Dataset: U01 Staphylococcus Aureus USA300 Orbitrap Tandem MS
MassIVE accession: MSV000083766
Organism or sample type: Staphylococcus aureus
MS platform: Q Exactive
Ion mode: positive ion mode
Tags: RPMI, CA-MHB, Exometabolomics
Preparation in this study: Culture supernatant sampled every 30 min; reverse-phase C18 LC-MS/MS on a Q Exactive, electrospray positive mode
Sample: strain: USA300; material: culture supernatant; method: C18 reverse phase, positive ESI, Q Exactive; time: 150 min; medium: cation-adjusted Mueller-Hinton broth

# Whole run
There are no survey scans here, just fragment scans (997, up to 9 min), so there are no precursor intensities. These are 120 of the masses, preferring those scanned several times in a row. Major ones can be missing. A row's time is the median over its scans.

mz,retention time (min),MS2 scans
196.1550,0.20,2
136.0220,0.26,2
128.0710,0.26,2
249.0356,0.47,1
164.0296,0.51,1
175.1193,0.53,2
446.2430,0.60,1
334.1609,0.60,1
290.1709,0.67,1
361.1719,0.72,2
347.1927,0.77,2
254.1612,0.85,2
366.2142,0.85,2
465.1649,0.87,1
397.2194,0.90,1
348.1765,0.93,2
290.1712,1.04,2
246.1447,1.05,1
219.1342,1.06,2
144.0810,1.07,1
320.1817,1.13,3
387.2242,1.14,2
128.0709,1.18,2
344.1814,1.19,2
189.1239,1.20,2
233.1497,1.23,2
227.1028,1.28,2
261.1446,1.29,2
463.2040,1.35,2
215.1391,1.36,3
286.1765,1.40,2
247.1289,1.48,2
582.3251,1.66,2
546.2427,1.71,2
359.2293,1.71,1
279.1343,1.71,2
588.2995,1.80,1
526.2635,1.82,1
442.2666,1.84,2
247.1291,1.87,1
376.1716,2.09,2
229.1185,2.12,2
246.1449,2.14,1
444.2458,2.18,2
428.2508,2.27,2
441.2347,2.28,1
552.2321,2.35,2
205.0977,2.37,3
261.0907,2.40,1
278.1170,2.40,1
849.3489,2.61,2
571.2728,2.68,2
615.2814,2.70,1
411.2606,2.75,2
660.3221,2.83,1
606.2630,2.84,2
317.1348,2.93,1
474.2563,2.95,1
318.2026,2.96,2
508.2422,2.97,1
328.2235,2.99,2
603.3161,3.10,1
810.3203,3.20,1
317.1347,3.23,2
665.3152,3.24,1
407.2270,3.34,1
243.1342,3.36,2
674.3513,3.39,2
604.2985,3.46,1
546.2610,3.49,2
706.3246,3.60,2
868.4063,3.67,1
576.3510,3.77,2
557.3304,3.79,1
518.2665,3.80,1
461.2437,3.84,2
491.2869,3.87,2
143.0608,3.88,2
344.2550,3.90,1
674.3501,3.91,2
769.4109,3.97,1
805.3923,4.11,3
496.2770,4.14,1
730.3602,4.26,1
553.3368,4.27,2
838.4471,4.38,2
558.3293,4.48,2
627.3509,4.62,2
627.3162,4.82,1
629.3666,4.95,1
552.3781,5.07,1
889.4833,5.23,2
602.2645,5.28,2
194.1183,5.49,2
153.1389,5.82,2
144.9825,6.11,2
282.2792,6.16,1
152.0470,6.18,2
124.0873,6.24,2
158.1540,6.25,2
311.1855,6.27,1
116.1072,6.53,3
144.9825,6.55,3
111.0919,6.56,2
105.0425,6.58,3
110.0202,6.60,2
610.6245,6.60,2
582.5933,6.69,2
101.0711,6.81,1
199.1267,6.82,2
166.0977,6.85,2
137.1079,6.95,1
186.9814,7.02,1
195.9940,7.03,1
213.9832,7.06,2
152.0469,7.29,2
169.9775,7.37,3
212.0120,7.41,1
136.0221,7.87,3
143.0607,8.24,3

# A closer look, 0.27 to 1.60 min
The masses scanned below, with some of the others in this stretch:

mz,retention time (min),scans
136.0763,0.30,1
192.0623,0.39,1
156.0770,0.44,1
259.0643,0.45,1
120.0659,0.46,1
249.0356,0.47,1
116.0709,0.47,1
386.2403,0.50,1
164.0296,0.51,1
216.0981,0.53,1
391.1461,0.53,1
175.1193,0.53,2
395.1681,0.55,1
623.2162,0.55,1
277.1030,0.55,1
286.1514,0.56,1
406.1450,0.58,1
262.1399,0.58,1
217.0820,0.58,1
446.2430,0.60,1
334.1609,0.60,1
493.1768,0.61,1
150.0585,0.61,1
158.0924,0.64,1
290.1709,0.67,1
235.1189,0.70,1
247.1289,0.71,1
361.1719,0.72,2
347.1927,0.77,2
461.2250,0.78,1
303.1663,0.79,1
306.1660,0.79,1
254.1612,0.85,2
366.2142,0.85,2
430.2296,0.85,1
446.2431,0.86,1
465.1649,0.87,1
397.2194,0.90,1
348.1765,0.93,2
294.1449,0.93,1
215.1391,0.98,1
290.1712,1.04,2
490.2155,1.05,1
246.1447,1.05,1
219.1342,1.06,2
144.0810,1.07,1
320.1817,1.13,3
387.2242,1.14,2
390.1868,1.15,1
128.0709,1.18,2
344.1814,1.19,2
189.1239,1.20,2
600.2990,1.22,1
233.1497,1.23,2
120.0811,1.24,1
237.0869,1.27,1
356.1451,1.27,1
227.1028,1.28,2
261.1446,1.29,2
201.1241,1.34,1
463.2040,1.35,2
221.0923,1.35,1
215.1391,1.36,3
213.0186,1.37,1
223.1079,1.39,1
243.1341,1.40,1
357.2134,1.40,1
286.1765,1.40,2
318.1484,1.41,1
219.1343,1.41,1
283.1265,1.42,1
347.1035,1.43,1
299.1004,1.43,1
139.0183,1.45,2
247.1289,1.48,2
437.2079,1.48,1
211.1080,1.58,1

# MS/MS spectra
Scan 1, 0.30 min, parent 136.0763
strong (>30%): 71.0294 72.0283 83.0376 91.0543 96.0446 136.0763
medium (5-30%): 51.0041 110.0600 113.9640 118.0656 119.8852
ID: The ion is C8H10NO+. Confidence 0.99.
Peak assignments:
- 136.0763 = C8H10NO+ (precursor)
- 118.0656 = C8H8N+ loss of H2O
- 110.0600 = C6H8NO+ loss of C2H2
- 96.0446 = C5H6NO+ loss of C3H4
- 91.0543 = C7H7+ loss of CH3NO

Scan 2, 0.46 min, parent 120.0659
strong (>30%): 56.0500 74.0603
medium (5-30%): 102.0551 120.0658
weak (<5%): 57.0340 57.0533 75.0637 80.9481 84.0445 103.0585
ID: C4H10NO3+; most likely C4H9NO3 as [M+H]+. No structure assigned. Confidence 1.00. Likely class: Carboxylic acids and derivatives.
Chance of each structure for C4H9NO3 [M+H]+:
- threonine, CC(O)C(N)C(=O)O: 0.16
- other: 0.84
Peak assignments:
- 120.0658 = C4H10NO3+ (precursor)
- 102.0551 = C4H8NO2+ loss of H2O
- 74.0603 = C3H8NO+ loss of CH2O2
- 56.0500 = C3H6N+ loss of CH2O2 + H2O

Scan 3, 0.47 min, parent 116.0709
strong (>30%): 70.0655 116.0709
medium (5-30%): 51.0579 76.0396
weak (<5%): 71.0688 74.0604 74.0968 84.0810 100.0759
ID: The ion is C5H10NO2+. Confidence 0.99. Likely class: Carboxylic acids and derivatives. Possibly formed in the source.
Peak assignments:
- 116.0709 = C5H10NO2+ (precursor)
- 76.0396 = C2H6NO2+ loss of C3H4
- 70.0655 = C4H8N+ loss of CH2O2

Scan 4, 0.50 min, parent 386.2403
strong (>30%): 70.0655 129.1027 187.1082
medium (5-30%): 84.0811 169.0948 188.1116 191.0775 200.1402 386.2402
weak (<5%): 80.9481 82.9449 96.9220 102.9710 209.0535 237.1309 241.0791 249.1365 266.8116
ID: C17H32N5O5+; most likely C17H31N5O5 as [M+H]+. No structure assigned. Confidence 0.97. Likely class: Polypeptides.
Chance of each structure for C17H31N5O5 [M+H]+:
- CC(NC(=O)C1CCCN1C(=O)C(C)NC(=O)C(N)CCCCN)C(=O)O (in silico): 0.14
- CC(N)C(=O)NC(CCCCN)C(=O)N1CCCC1C(=O)NC(C)C(=O)O (in silico): 0.03
- other: 0.83
Peak assignments:
- 386.2402 = C17H32N5O5+ (precursor)
- 200.1402 = C9H18N3O2+ loss of C8H14N2O3
- 191.0775 = C5H11N4O4+ loss of C12H21NO
- 187.1082 = C8H15N2O3+ loss of C9H17N3O2
- 129.1027 = C6H13N2O+
- 84.0811 = C5H10N+
- 70.0655 = C4H8N+

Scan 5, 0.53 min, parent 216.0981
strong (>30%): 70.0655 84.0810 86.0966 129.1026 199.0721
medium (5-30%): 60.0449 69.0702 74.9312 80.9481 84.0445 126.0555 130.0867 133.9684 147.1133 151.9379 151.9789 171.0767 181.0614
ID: The ion is C8H14N3O4+. Confidence 0.97.
Peak assignments:
- 199.0721 = C8H11N2O4+ loss of NH3
- 181.0614 = C8H9N2O3+ loss of H2O + NH3
- 171.0767 = C7H11N2O3+ loss of CH3NO
- 130.0867 = C6H12NO2+ loss of C2H2N2O2
- 129.1026 = C6H13N2O+ loss of C2HNO3
- 126.0555 = C6H8NO2+ loss of C2H6N2O2
- 86.0966 = C5H12N+ loss of C3H2N2O4
- 84.0810 = C5H10N+ loss of C3H4N2O4
- 84.0445 = C4H6NO+ loss of C4H8N2O3
- 70.0655 = C4H8N+ loss of C4H6N2O4
- 69.0702 = C5H9+ loss of C3H5N3O4
- 60.0449 = C2H6NO+ loss of C6H8N2O3

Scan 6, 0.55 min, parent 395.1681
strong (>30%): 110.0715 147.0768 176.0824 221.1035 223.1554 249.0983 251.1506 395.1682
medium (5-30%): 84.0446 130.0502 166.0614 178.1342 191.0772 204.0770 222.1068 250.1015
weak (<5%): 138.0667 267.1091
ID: C16H23N6O6+; most likely C16H22N6O6 as [M+H]+. No structure assigned. Confidence 0.90. Likely class: Polypeptides.
Chance of each structure for C16H22N6O6 [M+H]+:
- NC(=O)CCC(NC(=O)C(Cc1cnc[nH]1)NC(=O)C1CCC(=O)N1)C(=O)O (in silico): 0.21
- other: 0.79
Peak assignments:
- 395.1682 = C16H23N6O6+ (precursor)
- 267.1091 = C11H15N4O4+ loss of C5H8N2O2
- 249.0983 = C11H13N4O3+ loss of C5H10N2O3
- 221.1035 = C10H13N4O2+ loss of C6H10N2O4
- 204.0770 = C10H10N3O2+ loss of C6H13N3O4
- 191.0772 = C5H11N4O4+
- 178.1342 = C10H16N3+
- 176.0824 = C9H10N3O+
- 166.0614 = C7H8N3O2+
- 147.0768 = C5H11N2O3+
- 138.0667 = C6H8N3O+
- 130.0502 = C5H8NO3+
- 110.0715 = C5H8N3+
- 84.0446 = C4H6NO+

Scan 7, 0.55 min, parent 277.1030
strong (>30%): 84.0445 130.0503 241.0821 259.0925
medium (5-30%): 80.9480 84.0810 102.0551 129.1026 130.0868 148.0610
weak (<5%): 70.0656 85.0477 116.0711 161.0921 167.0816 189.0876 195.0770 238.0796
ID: C10H17N2O7+; most likely C10H16N2O7 as [M+H]+. No structure assigned. Confidence 0.92. Likely class: Carboxylic acids and derivatives.
Chance of each structure for C10H16N2O7 [M+H]+:
- Glu-glu, NC(CCC(=O)O)C(=O)NC(CCC(=O)O)C(=O)O: 0.19
- .gamma.-Glutamyl-L-glutamic Acid, NC(CCC(=O)NC(CCC(=O)O)C(=O)O)C(=O)O: 0.04
- other: 0.77
Peak assignments:
- 259.0925 = C10H15N2O6+ loss of H2O
- 241.0821 = C10H13N2O5+ loss of 2 H2O
- 195.0770 = C9H11N2O3+
- 189.0876 = C7H13N2O4+ loss of C3H4O3
- 167.0816 = C8H11N2O2+ loss of C2H6O5
- 148.0610 = C5H10NO4+ loss of C5H7NO3
- 130.0868 = C6H12NO2+ loss of C4H5NO5
- 130.0503 = C5H8NO3+ loss of C5H9NO4
- 129.1026 = C6H13N2O+ loss of C4H4O6
- 116.0711 = C5H10NO2+ loss of C5H7NO5
- 102.0551 = C4H8NO2+ loss of C6H9NO5
- 84.0810 = C5H10N+ loss of C5H7NO7
- 84.0445 = C4H6NO+ loss of C6H11NO6

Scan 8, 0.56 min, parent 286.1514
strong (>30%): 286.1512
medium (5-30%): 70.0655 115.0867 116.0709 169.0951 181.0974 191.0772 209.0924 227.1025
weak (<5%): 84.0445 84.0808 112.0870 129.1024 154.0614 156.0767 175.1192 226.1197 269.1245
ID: C11H20N5O4+; most likely C11H19N5O4 as [M+H]+. No structure assigned. Confidence 0.84. Likely class: Carboxylic acids and derivatives.
Chance of each structure for C11H19N5O4 [M+H]+:
- NC(N)=NCCCC(NC(=O)C1CCC(=O)N1)C(=O)O: 0.33
- cyclo(L-arginyl-glutamyl), N=C(N)NCCCC1NC(=O)C(CCC(=O)O)NC1=O: 0.28
- other: 0.39
Peak assignments:
- 286.1512 = C11H20N5O4+ (precursor)
- 269.1245 = C11H17N4O4+ loss of NH3
- 227.1025 = C10H15N2O4+ loss of CH5N3
- 226.1197 = C10H16N3O3+ loss of CH4N2O
- 209.0924 = C10H13N2O3+ loss of CH7N3O
- 191.0772 = C5H11N4O4+ loss of C6H9N
- 181.0974 = C9H13N2O2+ loss of C2H7N3O2
- 175.1192 = C6H15N4O2+ loss of C5H5NO2
- 156.0767 = C6H10N3O2+ loss of C5H10N2O2
- 154.0614 = C6H8N3O2+ loss of C5H12N2O2
- 129.1024 = C6H13N2O+ loss of C5H7N3O3
- 116.0709 = C5H10NO2+ loss of C6H10N4O2
- 115.0867 = C5H11N2O+ loss of C6H9N3O3
- 112.0870 = C5H10N3+ loss of C6H10N2O4
- 84.0808 = C5H10N+
- 84.0445 = C4H6NO+
- 70.0655 = C4H8N+

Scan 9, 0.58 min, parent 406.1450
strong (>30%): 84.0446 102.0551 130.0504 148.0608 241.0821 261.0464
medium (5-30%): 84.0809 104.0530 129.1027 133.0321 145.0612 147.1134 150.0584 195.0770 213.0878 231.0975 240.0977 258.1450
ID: C15H24N3O10+; most likely C15H23N3O10 as [M+H]+. No structure assigned. Confidence 0.95.
Chance of each structure for C15H23N3O10 [M+H]+:
- H-Glu-Glu-Glu-OH, NC(CCC(=O)O)C(=O)NC(CCC(=O)O)C(=O)NC(CCC(=O)O)C(=O)O: 0.49
- NC(CCC(=O)O)C(=O)OC(=O)CCC(N)C(=O)OC(=O)C(N)CCC(=O)O: 0.03
- other: 0.48
Peak assignments:
- 258.1450 = C11H20N3O4+ loss of C4H4O6
- 241.0821 = C10H13N2O5+ loss of C5H11NO5
- 240.0977 = C10H14N3O4+ loss of C5H10O6
- 231.0975 = C9H15N2O5+ loss of C6H9NO5
- 213.0878 = C9H13N2O4+ loss of C6H11NO6
- 195.0770 = C9H11N2O3+
- 148.0608 = C5H10NO4+
- 147.1134 = C6H15N2O2+
- 145.0612 = C5H9N2O3+
- 130.0504 = C5H8NO3+
- 129.1027 = C6H13N2O+
- 102.0551 = C4H8NO2+
- 84.0809 = C5H10N+
- 84.0446 = C4H6NO+

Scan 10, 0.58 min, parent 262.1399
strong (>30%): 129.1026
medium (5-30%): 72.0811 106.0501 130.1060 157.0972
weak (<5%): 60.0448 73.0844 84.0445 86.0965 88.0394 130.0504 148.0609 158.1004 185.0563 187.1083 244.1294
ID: C10H20N3O5+; most likely C10H19N3O5 as [M+H]+. No structure assigned. Confidence 0.94.
Peak assignments:
- 157.0972 = C7H13N2O2+ loss of C3H7NO3
- 129.1026 = C6H13N2O+ loss of C4H7NO4
- 106.0501 = C3H8NO3+ loss of C7H12N2O2
- 72.0811 = C4H10N+ loss of C6H10N2O5

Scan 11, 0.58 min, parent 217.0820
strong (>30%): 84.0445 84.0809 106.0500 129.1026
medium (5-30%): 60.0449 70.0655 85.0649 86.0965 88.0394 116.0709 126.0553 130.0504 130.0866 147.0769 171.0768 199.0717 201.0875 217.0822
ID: The ion is C8H13N2O5+. Confidence 1.00. Likely class: Carboxylic acids and derivatives.
Peak assignments:
- 217.0822 = C8H13N2O5+ (precursor)
- 199.0717 = C8H11N2O4+ loss of H2O
- 171.0768 = C7H11N2O3+ loss of CH2O2
- 147.0769 = C5H11N2O3+ loss of C3H2O2
- 130.0866 = C6H12NO2+ loss of C2HNO3
- 130.0504 = C5H8NO3+ loss of C3H5NO2
- 129.1026 = C6H13N2O+ loss of C2O4
- 126.0553 = C6H8NO2+ loss of C2H5NO3
- 116.0709 = C5H10NO2+ loss of C3H3NO3
- 106.0500 = C3H8NO3+ loss of C5H5NO2
- 88.0394 = C3H6NO2+ loss of C5H7NO3
- 86.0965 = C5H12N+ loss of C3HNO5
- 85.0649 = C5H9O+ loss of C3H4N2O4
- 84.0809 = C5H10N+ loss of C3H3NO5
- 84.0445 = C4H6NO+ loss of C4H7NO4
- 70.0655 = C4H8N+ loss of C4H5NO5
- 60.0449 = C2H6NO+ loss of C6H7NO4

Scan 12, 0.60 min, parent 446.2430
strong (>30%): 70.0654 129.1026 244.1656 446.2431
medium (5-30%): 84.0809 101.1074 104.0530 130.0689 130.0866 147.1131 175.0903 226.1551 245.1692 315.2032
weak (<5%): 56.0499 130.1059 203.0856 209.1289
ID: C19H36N5O5S+; most likely C19H35N5O5S as [M+H]+. No structure assigned. Confidence 0.99. Likely class: Polypeptides.
Chance of each structure for C19H35N5O5S [M+H]+:
- CSCCC(N)C(=O)NC(C)C(=O)N1CCCC1C(=O)NC(CCCCN)C(=O)O (in silico): 0.23
- other: 0.77
Peak assignments:
- 446.2431 = C19H36N5O5S+ (precursor)
- 315.2032 = C14H27N4O4+ loss of C5H9NOS
- 244.1656 = C11H22N3O3+
- 226.1551 = C11H20N3O2+
- 209.1289 = C11H17N2O2+
- 175.0903 = C7H15N2OS+
- 147.1131 = C6H15N2O2+
- 130.0866 = C6H12NO2+
- 130.0689 = C6H12NS+
- 129.1026 = C6H13N2O+
- 104.0530 = C4H10NS+
- 101.1074 = C5H13N2+
- 84.0809 = C5H10N+
- 70.0654 = C4H8N+

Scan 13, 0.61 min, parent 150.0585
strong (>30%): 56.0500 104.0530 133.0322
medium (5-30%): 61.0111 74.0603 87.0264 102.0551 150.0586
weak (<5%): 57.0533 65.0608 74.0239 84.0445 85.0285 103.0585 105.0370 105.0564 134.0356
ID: Putatively Methionine (C5H11NO2S, [M+H]+): CSCCC(N)C(=O)O. (Carboxylic acids and derivatives).
Peak assignments:
- 150.0586 = C5H12NO2S+ (precursor)
- 133.0322 = C5H9O2S+ loss of NH3
- 105.0370 = C4H9OS+ loss of CH3NO
- 104.0530 = C4H10NS+ loss of CH2O2
- 102.0551 = C4H8NO2+ loss of CH4S
- 87.0264 = C4H7S+ loss of CH5NO2
- 85.0285 = C4H5O2+
- 84.0445 = C4H6NO+
- 74.0603 = C3H8NO+ loss of C2H4OS
- 74.0239 = C2H4NO2+ loss of C3H8S
- 61.0111 = C2H5S+ loss of C3H7NO2
- 56.0500 = C3H6N+ loss of C2H6O2S

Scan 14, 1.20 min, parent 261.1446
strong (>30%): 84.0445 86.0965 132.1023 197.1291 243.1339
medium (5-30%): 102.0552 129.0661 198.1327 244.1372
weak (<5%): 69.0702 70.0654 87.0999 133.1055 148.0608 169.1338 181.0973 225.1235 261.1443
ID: C11H21N2O5+; most likely C11H20N2O5 as [M+H]+. No structure assigned. Confidence 0.99. Likely class: Carboxylic acids and derivatives.
Chance of each structure for C11H20N2O5 [M+H]+:
- Glu-Leu, CC(C)CC(NC(=O)C(N)CCC(=O)O)C(=O)O: 0.19
- glutamylisoleucine, CCC(C)C(NC(=O)C(N)CCC(=O)O)C(=O)O: 0.10
- other: 0.71
Peak assignments:
- 261.1443 = C11H21N2O5+ (precursor)
- 243.1339 = C11H19N2O4+ loss of H2O
- 225.1235 = C11H17N2O3+ loss of 2 H2O
- 197.1291 = C10H17N2O2+ loss of CH2O2 + H2O
- 132.1023 = C6H14NO2+ loss of C5H7NO3
- 129.0661 = C5H9N2O2+ loss of C6H12O3
- 102.0552 = C4H8NO2+ loss of C7H13NO3
- 86.0965 = C5H12N+ loss of C6H9NO5
- 84.0445 = C4H6NO+ loss of C7H15NO4

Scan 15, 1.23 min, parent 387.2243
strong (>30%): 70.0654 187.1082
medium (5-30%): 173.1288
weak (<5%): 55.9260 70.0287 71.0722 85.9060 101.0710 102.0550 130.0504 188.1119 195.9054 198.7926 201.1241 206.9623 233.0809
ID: C17H31N4O6+; most likely C17H30N4O6 as [M+H]+. No structure assigned. Confidence 0.99.
Chance of each structure for C17H30N4O6 [M+H]+:
- CC(NC(=O)C1CCCN1C(=O)C(NC(=O)C(N)C(C)O)C(C)C)C(=O)O (in silico): 0.21
- other: 0.79
Peak assignments:
- 187.1082 = C8H15N2O3+
- 173.1288 = C8H17N2O2+
- 70.0654 = C4H8N+

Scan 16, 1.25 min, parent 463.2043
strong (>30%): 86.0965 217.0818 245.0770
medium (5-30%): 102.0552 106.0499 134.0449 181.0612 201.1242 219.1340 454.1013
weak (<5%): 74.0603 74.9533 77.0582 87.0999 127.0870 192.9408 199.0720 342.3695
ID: C18H31N4O10+; most likely C18H30N4O10 as [M+H]+. No structure assigned. Confidence 0.96. Likely class: Polypeptides.
Chance of each structure for C18H30N4O10 [M+H]+:
- CC(C)CC(NC(=O)C(CCC(=O)O)NC(=O)C(N)CC(=O)O)C(=O)NC(CO)C(=O)O (in silico): 0.06
- CCC(C)C(NC(=O)C(CCC(=O)O)NC(=O)C(N)CC(=O)O)C(=O)NC(CO)C(=O)O (in silico): 0.04
- other: 0.90
Peak assignments:
- 245.0770 = C9H13N2O6+
- 219.1340 = C9H19N2O4+
- 217.0818 = C8H13N2O5+
- 201.1242 = C9H17N2O3+
- 199.0720 = C8H11N2O4+
- 181.0612 = C8H9N2O3+
- 134.0449 = C4H8NO4+
- 127.0870 = C6H11N2O+
- 106.0499 = C3H8NO3+
- 102.0552 = C4H8NO2+
- 86.0965 = C5H12N+
- 74.0603 = C3H8NO+

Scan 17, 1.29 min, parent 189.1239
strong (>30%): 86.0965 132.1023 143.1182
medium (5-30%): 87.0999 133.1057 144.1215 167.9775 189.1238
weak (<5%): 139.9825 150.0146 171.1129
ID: C8H17N2O3+; most likely C8H16N2O3 as [M+H]+. No structure assigned. Confidence 0.96. Likely class: Carboxylic acids and derivatives.
Chance of each structure for C8H16N2O3 [M+H]+:
- Gly-Ile, CCC(C)C(NC(=O)CN)C(=O)O: 0.15
- Gly-Leu, CC(C)CC(NC(=O)CN)C(=O)O: 0.12
- other: 0.73
Peak assignments:
- 189.1238 = C8H17N2O3+ (precursor)
- 143.1182 = C7H15N2O+ loss of CH2O2
- 132.1023 = C6H14NO2+ loss of C2H3NO
- 86.0965 = C5H12N+ loss of C3H5NO3

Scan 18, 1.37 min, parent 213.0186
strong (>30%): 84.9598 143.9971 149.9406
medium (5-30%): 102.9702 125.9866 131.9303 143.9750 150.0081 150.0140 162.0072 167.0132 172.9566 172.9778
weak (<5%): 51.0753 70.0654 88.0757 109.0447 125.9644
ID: Likely inorganic or metal-containing ion. Confidence 0.80.

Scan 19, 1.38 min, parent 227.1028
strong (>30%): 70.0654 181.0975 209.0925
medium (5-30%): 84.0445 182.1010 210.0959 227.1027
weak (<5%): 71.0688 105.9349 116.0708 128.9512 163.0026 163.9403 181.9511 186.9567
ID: The ion is C10H15N2O4+. Confidence 1.00. Likely class: Carboxylic acids and derivatives. Possibly formed in the source.
Peak assignments:
- 227.1027 = C10H15N2O4+ (precursor)
- 209.0925 = C10H13N2O3+ loss of H2O
- 181.0975 = C9H13N2O2+ loss of CH2O2
- 84.0445 = C4H6NO+ loss of C6H9NO3
- 70.0654 = C4H8N+ loss of C6H7NO4

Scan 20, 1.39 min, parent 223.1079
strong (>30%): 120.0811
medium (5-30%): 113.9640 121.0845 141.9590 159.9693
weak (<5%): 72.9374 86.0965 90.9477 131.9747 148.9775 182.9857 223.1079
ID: [M+H]+ of C11H14N2O3; probably Glycyl-phenylalanine, NCC(=O)NC(Cc1ccccc1)C(=O)O or a near isomer. Confidence 0.90. Likely class: Carboxylic acids and derivatives.
Peak assignments:
- 223.1079 = C11H15N2O3+ (precursor)
- 120.0811 = C8H10N+ loss of C3H5NO3

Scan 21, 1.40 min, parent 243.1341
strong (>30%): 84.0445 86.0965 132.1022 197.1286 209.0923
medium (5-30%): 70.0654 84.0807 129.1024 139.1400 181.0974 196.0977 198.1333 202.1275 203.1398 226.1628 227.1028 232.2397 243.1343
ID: The ion is C11H19N2O4+. Confidence 1.00. Likely class: Carboxylic acids and derivatives.
Peak assignments:
- 243.1343 = C11H19N2O4+ (precursor)
- 227.1028 = C10H15N2O4+ loss of CH4
- 209.0923 = C10H13N2O3+
- 197.1286 = C10H17N2O2+ loss of CH2O2
- 196.0977 = C10H14NO3+ loss of CH5NO
- 181.0974 = C9H13N2O2+ loss of C2H6O2
- 132.1022 = C6H14NO2+ loss of C5H5NO2
- 129.1024 = C6H13N2O+ loss of C5H6O3
- 86.0965 = C5H12N+ loss of C6H7NO4
- 84.0807 = C5H10N+ loss of C6H9NO4
- 84.0445 = C4H6NO+ loss of C7H13NO3
- 70.0654 = C4H8N+ loss of C7H11NO4

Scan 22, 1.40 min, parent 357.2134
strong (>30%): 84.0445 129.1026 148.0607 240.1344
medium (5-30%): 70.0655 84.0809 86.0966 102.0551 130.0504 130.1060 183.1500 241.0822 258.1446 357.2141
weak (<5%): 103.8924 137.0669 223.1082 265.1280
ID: The ion is C16H29N4O5+. Confidence 0.99.
Peak assignments:
- 357.2141 = C16H29N4O5+ (precursor)
- 258.1446 = C11H20N3O4+ loss of C5H9NO
- 241.0822 = C10H13N2O5+ loss of C6H16N2
- 240.1344 = C11H18N3O3+ loss of C5H11NO2
- 223.1082 = C11H15N2O3+ loss of C5H14N2O2
- 183.1500 = C10H19N2O+ loss of C6H10N2O4
- 148.0607 = C5H10NO4+
- 130.0504 = C5H8NO3+
- 129.1026 = C6H13N2O+
- 102.0551 = C4H8NO2+
- 86.0966 = C5H12N+
- 84.0809 = C5H10N+
- 84.0445 = C4H6NO+
- 70.0655 = C4H8N+

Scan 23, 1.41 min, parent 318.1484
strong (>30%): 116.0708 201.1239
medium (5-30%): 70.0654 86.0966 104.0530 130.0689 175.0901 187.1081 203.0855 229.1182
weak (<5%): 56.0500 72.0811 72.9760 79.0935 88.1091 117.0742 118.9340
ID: [M+H]+ of C13H23N3O4S; a weak lead is Met-Ala-Pro, CSCCC(N)C(=O)NC(C)C(=O)N1CCCC1C(=O)O or something close to it. Confidence 0.64. Likely class: Polypeptides.
Peak assignments:
- 229.1182 = C10H17N2O4+ loss of C3H7NS
- 203.0855 = C8H15N2O2S+ loss of C5H9NO2
- 201.1239 = C9H17N2O3+ loss of C4H7NOS
- 187.1081 = C8H15N2O3+ loss of C5H9NOS
- 175.0901 = C7H15N2OS+ loss of C6H9NO3
- 130.0689 = C6H12NS+ loss of C7H12N2O4
- 116.0708 = C5H10NO2+
- 104.0530 = C4H10NS+
- 86.0966 = C5H12N+
- 70.0654 = C4H8N+

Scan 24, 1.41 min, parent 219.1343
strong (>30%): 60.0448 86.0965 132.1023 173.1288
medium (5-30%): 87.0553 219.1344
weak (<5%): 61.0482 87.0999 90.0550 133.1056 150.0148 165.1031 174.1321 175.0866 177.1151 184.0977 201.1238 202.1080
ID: Serylleucine, C9H18N2O4, [M+H]+, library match (level 2). SMILES N(C(=O)C(N)CO)C(CC(C)C)C(=O)O A positional isomer or stereoisomer could give the same spectrum. Belongs to Carboxylic acids and derivatives.
Peak assignments:
- 219.1344 = C9H19N2O4+ (precursor)
- 202.1080 = C9H16NO4+ loss of NH3
- 201.1238 = C9H17N2O3+ loss of H2O
- 184.0977 = C9H14NO3+ loss of H2O + NH3
- 173.1288 = C8H17N2O2+ loss of CH2O2
- 132.1023 = C6H14NO2+ loss of C3H5NO2
- 90.0550 = C3H8NO2+ loss of C6H11NO2
- 87.0553 = C3H7N2O+ loss of C6H12O3
- 86.0965 = C5H12N+ loss of C4H7NO4
- 60.0448 = C2H6NO+ loss of C7H13NO3

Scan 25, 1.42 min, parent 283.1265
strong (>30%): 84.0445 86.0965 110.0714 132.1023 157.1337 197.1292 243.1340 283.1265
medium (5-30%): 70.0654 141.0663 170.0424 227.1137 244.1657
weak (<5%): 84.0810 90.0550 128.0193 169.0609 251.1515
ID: Ion formula probably C11H20N2NaO5+. Confidence 0.69.
Peak assignments:
- 283.1265 = C11H20N2NaO5+ (precursor)
- 243.1340 = C11H19N2O4+ loss of HNaO
- 197.1292 = C10H17N2O2+ loss of CH3NaO3
- 170.0424 = C5H9NNaO4+ loss of C6H11NO
- 169.0609 = C7H9N2O3+
- 157.1337 = C8H17N2O+ loss of C3H3NaO4
- 141.0663 = C6H9N2O2+ loss of C5H11NaO3
- 132.1023 = C6H14NO2+ loss of C5H6NNaO3
- 90.0550 = C3H8NO2+ loss of C8H12NNaO3
- 86.0965 = C5H12N+ loss of C6H8NNaO5
- 84.0445 = C4H6NO+ loss of C7H14NNaO4
- 70.0654 = C4H8N+

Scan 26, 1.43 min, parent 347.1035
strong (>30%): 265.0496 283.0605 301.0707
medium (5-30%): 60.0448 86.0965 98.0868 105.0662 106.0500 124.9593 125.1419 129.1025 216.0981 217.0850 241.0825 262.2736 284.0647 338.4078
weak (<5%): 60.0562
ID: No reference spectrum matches. Formula: undetermined. Fragments with one fitting formula: 129.1025 C6H13N2O+, 106.0500 C3H8NO3+, 105.0662 C3H9N2O2+, 86.0965 C5H12N+, 60.0448 C2H6NO+. Often a marker: 86.0965 (leucine or isoleucine immonium); isomers are possible.

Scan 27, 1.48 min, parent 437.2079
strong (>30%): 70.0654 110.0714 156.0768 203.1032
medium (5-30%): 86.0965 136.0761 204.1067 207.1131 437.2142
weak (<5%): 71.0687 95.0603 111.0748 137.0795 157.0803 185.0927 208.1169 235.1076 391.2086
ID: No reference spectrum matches. Formula: undetermined. Fragments with one fitting formula: 156.0768 C6H10N3O2+, 136.0761 C8H10NO+, 110.0714 C5H8N3+, 86.0965 C5H12N+, 70.0654 C4H8N+. Often a marker: 136.0761 (tyrosine immonium), 110.0714 (histidine immonium), 86.0965 (leucine or isoleucine immonium); isomers are possible.

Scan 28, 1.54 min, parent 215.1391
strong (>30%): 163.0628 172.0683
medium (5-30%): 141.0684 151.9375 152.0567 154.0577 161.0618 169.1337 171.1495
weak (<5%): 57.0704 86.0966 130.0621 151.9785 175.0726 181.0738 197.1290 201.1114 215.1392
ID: The ion is C10H19N2O3+. This scan alone may not settle the call. Some main peaks are unassigned, so the spectrum may be mixed.

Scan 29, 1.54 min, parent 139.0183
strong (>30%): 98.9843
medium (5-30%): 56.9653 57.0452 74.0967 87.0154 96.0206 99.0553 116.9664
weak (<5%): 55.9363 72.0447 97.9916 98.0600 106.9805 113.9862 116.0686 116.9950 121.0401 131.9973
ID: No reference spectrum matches. Formula: undetermined. Fragments with one fitting formula: 57.0452 C2H5N2+.

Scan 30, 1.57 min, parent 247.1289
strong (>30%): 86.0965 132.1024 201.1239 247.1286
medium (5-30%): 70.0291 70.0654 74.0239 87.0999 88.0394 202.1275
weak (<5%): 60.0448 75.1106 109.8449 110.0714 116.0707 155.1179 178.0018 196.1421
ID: C10H19N2O5+; most likely C10H18N2O5 as [M+H]+. No structure assigned. Confidence 0.98.
Chance of each structure for C10H18N2O5 [M+H]+:
- beta-Aspartylleucine, CC(C)CC(NC(=O)CC(N)C(=O)O)C(=O)O: 0.43
- Asp-Ile, CCC(C)C(NC(=O)C(N)CC(=O)O)C(=O)O: 0.03
- other: 0.54
Peak assignments:
- 247.1286 = C10H19N2O5+ (precursor)
- 201.1239 = C9H17N2O3+ loss of CH2O2
- 155.1179 = C8H15N2O+ loss of C2H4O4
- 132.1024 = C6H14NO2+ loss of C4H5NO3
- 88.0394 = C3H6NO2+ loss of C7H13NO3
- 86.0965 = C5H12N+ loss of C5H7NO5
- 74.0239 = C2H4NO2+ loss of C8H15NO3
- 70.0654 = C4H8N+ loss of C6H11NO5
- 70.0291 = C3H4NO+ loss of C7H15NO4
- 60.0448 = C2H6NO+ loss of C8H13NO4

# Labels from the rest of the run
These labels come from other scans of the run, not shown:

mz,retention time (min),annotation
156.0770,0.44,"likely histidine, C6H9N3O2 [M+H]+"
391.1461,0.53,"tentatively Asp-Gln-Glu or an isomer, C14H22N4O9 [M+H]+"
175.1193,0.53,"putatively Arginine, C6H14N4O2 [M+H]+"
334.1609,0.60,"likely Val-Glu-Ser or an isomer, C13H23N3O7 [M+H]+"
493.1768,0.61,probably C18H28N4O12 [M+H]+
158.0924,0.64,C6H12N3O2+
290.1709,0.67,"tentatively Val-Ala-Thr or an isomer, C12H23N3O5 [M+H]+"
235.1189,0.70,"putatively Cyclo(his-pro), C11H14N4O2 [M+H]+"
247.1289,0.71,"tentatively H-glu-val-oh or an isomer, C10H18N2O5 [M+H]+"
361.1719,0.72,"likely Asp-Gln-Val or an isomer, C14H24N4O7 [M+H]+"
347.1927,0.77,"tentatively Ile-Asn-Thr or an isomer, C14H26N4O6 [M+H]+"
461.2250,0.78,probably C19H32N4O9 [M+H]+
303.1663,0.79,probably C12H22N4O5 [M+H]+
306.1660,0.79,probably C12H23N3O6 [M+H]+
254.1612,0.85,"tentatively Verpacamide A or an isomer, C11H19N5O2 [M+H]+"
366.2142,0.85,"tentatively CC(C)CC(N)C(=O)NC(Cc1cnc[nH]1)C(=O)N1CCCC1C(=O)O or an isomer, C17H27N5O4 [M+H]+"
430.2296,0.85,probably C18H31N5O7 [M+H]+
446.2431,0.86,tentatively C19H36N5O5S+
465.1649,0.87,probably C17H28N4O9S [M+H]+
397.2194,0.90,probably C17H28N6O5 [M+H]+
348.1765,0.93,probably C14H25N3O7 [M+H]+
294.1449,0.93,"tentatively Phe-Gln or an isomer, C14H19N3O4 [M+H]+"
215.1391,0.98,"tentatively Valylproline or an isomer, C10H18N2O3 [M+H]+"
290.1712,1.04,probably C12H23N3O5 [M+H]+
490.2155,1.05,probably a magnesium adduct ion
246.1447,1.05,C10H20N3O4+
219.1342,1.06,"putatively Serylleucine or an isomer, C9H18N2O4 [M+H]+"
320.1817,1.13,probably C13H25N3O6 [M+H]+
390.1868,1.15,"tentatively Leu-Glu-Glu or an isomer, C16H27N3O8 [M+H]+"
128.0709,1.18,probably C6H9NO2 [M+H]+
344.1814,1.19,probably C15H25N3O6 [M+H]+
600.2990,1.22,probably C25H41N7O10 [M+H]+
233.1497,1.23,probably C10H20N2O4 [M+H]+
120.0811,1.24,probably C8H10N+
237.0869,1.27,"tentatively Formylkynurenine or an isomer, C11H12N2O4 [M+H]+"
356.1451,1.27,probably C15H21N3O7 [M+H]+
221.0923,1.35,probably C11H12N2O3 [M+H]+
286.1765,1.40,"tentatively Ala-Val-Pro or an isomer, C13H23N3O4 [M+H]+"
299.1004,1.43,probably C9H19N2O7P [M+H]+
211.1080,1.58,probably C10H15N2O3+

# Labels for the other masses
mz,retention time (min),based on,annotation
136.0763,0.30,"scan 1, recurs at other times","C8H10NO+ (perhaps background, or a peak's tail)"
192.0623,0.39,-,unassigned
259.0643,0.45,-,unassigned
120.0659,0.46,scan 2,probably C4H9NO3 [M+H]+
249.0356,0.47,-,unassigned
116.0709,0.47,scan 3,C5H10NO2+
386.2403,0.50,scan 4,probably C17H31N5O5 [M+H]+
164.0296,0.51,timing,probably [M+2Na-H]+ of the molecule that gives 120.0659 (C4H9NO3)
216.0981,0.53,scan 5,C8H14N3O4+
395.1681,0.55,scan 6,probably C16H22N6O6 [M+H]+
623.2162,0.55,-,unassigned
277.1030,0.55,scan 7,probably C10H16N2O7 [M+H]+
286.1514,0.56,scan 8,probably C11H19N5O4 [M+H]+
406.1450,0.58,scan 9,probably C15H23N3O10 [M+H]+
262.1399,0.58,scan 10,probably C10H19N3O5 [M+H]+
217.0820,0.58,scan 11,C8H13N2O5+
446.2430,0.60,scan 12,probably C19H35N5O5S [M+H]+
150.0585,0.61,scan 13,"putatively Methionine, C5H11NO2S [M+H]+"
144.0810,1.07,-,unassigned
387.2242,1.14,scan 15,probably C17H30N4O6 [M+H]+
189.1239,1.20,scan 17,probably C8H16N2O3 [M+H]+
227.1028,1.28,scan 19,C10H15N2O4+
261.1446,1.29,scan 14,probably C11H20N2O5 [M+H]+
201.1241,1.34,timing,probably [M+H-H2O]+ of the molecule that gives 219.1343 (putatively Serylleucine or an isomer)
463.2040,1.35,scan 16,probably C18H30N4O10 [M+H]+
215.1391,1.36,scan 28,probably C10H19N2O3+ (the spectrum may be mixed)
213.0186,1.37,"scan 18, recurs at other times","probably an inorganic or metal-containing ion (perhaps background, or a peak's tail)"
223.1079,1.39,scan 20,"likely Glycyl-phenylalanine or an isomer, C11H14N2O3 [M+H]+"
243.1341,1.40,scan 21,C11H19N2O4+
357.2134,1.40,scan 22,C16H29N4O5+
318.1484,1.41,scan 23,"tentatively Met-Ala-Pro or an isomer, C13H23N3O4S [M+H]+"
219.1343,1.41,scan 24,"putatively Serylleucine or an isomer, C9H18N2O4 [M+H]+"
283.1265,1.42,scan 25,tentatively C11H20N2NaO5+
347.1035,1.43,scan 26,unassigned
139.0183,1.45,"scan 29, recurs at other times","unassigned (perhaps background, or a peak's tail)"
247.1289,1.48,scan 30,probably C10H18N2O5 [M+H]+
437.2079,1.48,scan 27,unassigned

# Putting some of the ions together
- At 0.46 min, 2 masses probably come from one molecule, C4H9NO3: 120.0659 [M+H]+ and 164.0296 [M+2Na-H]+.
- At 1.41 min, 2 masses probably come from one molecule, putatively Serylleucine or an isomer (C9H18N2O4): 219.1343 [M+H]+ and 201.1241 [M+H-H2O]+.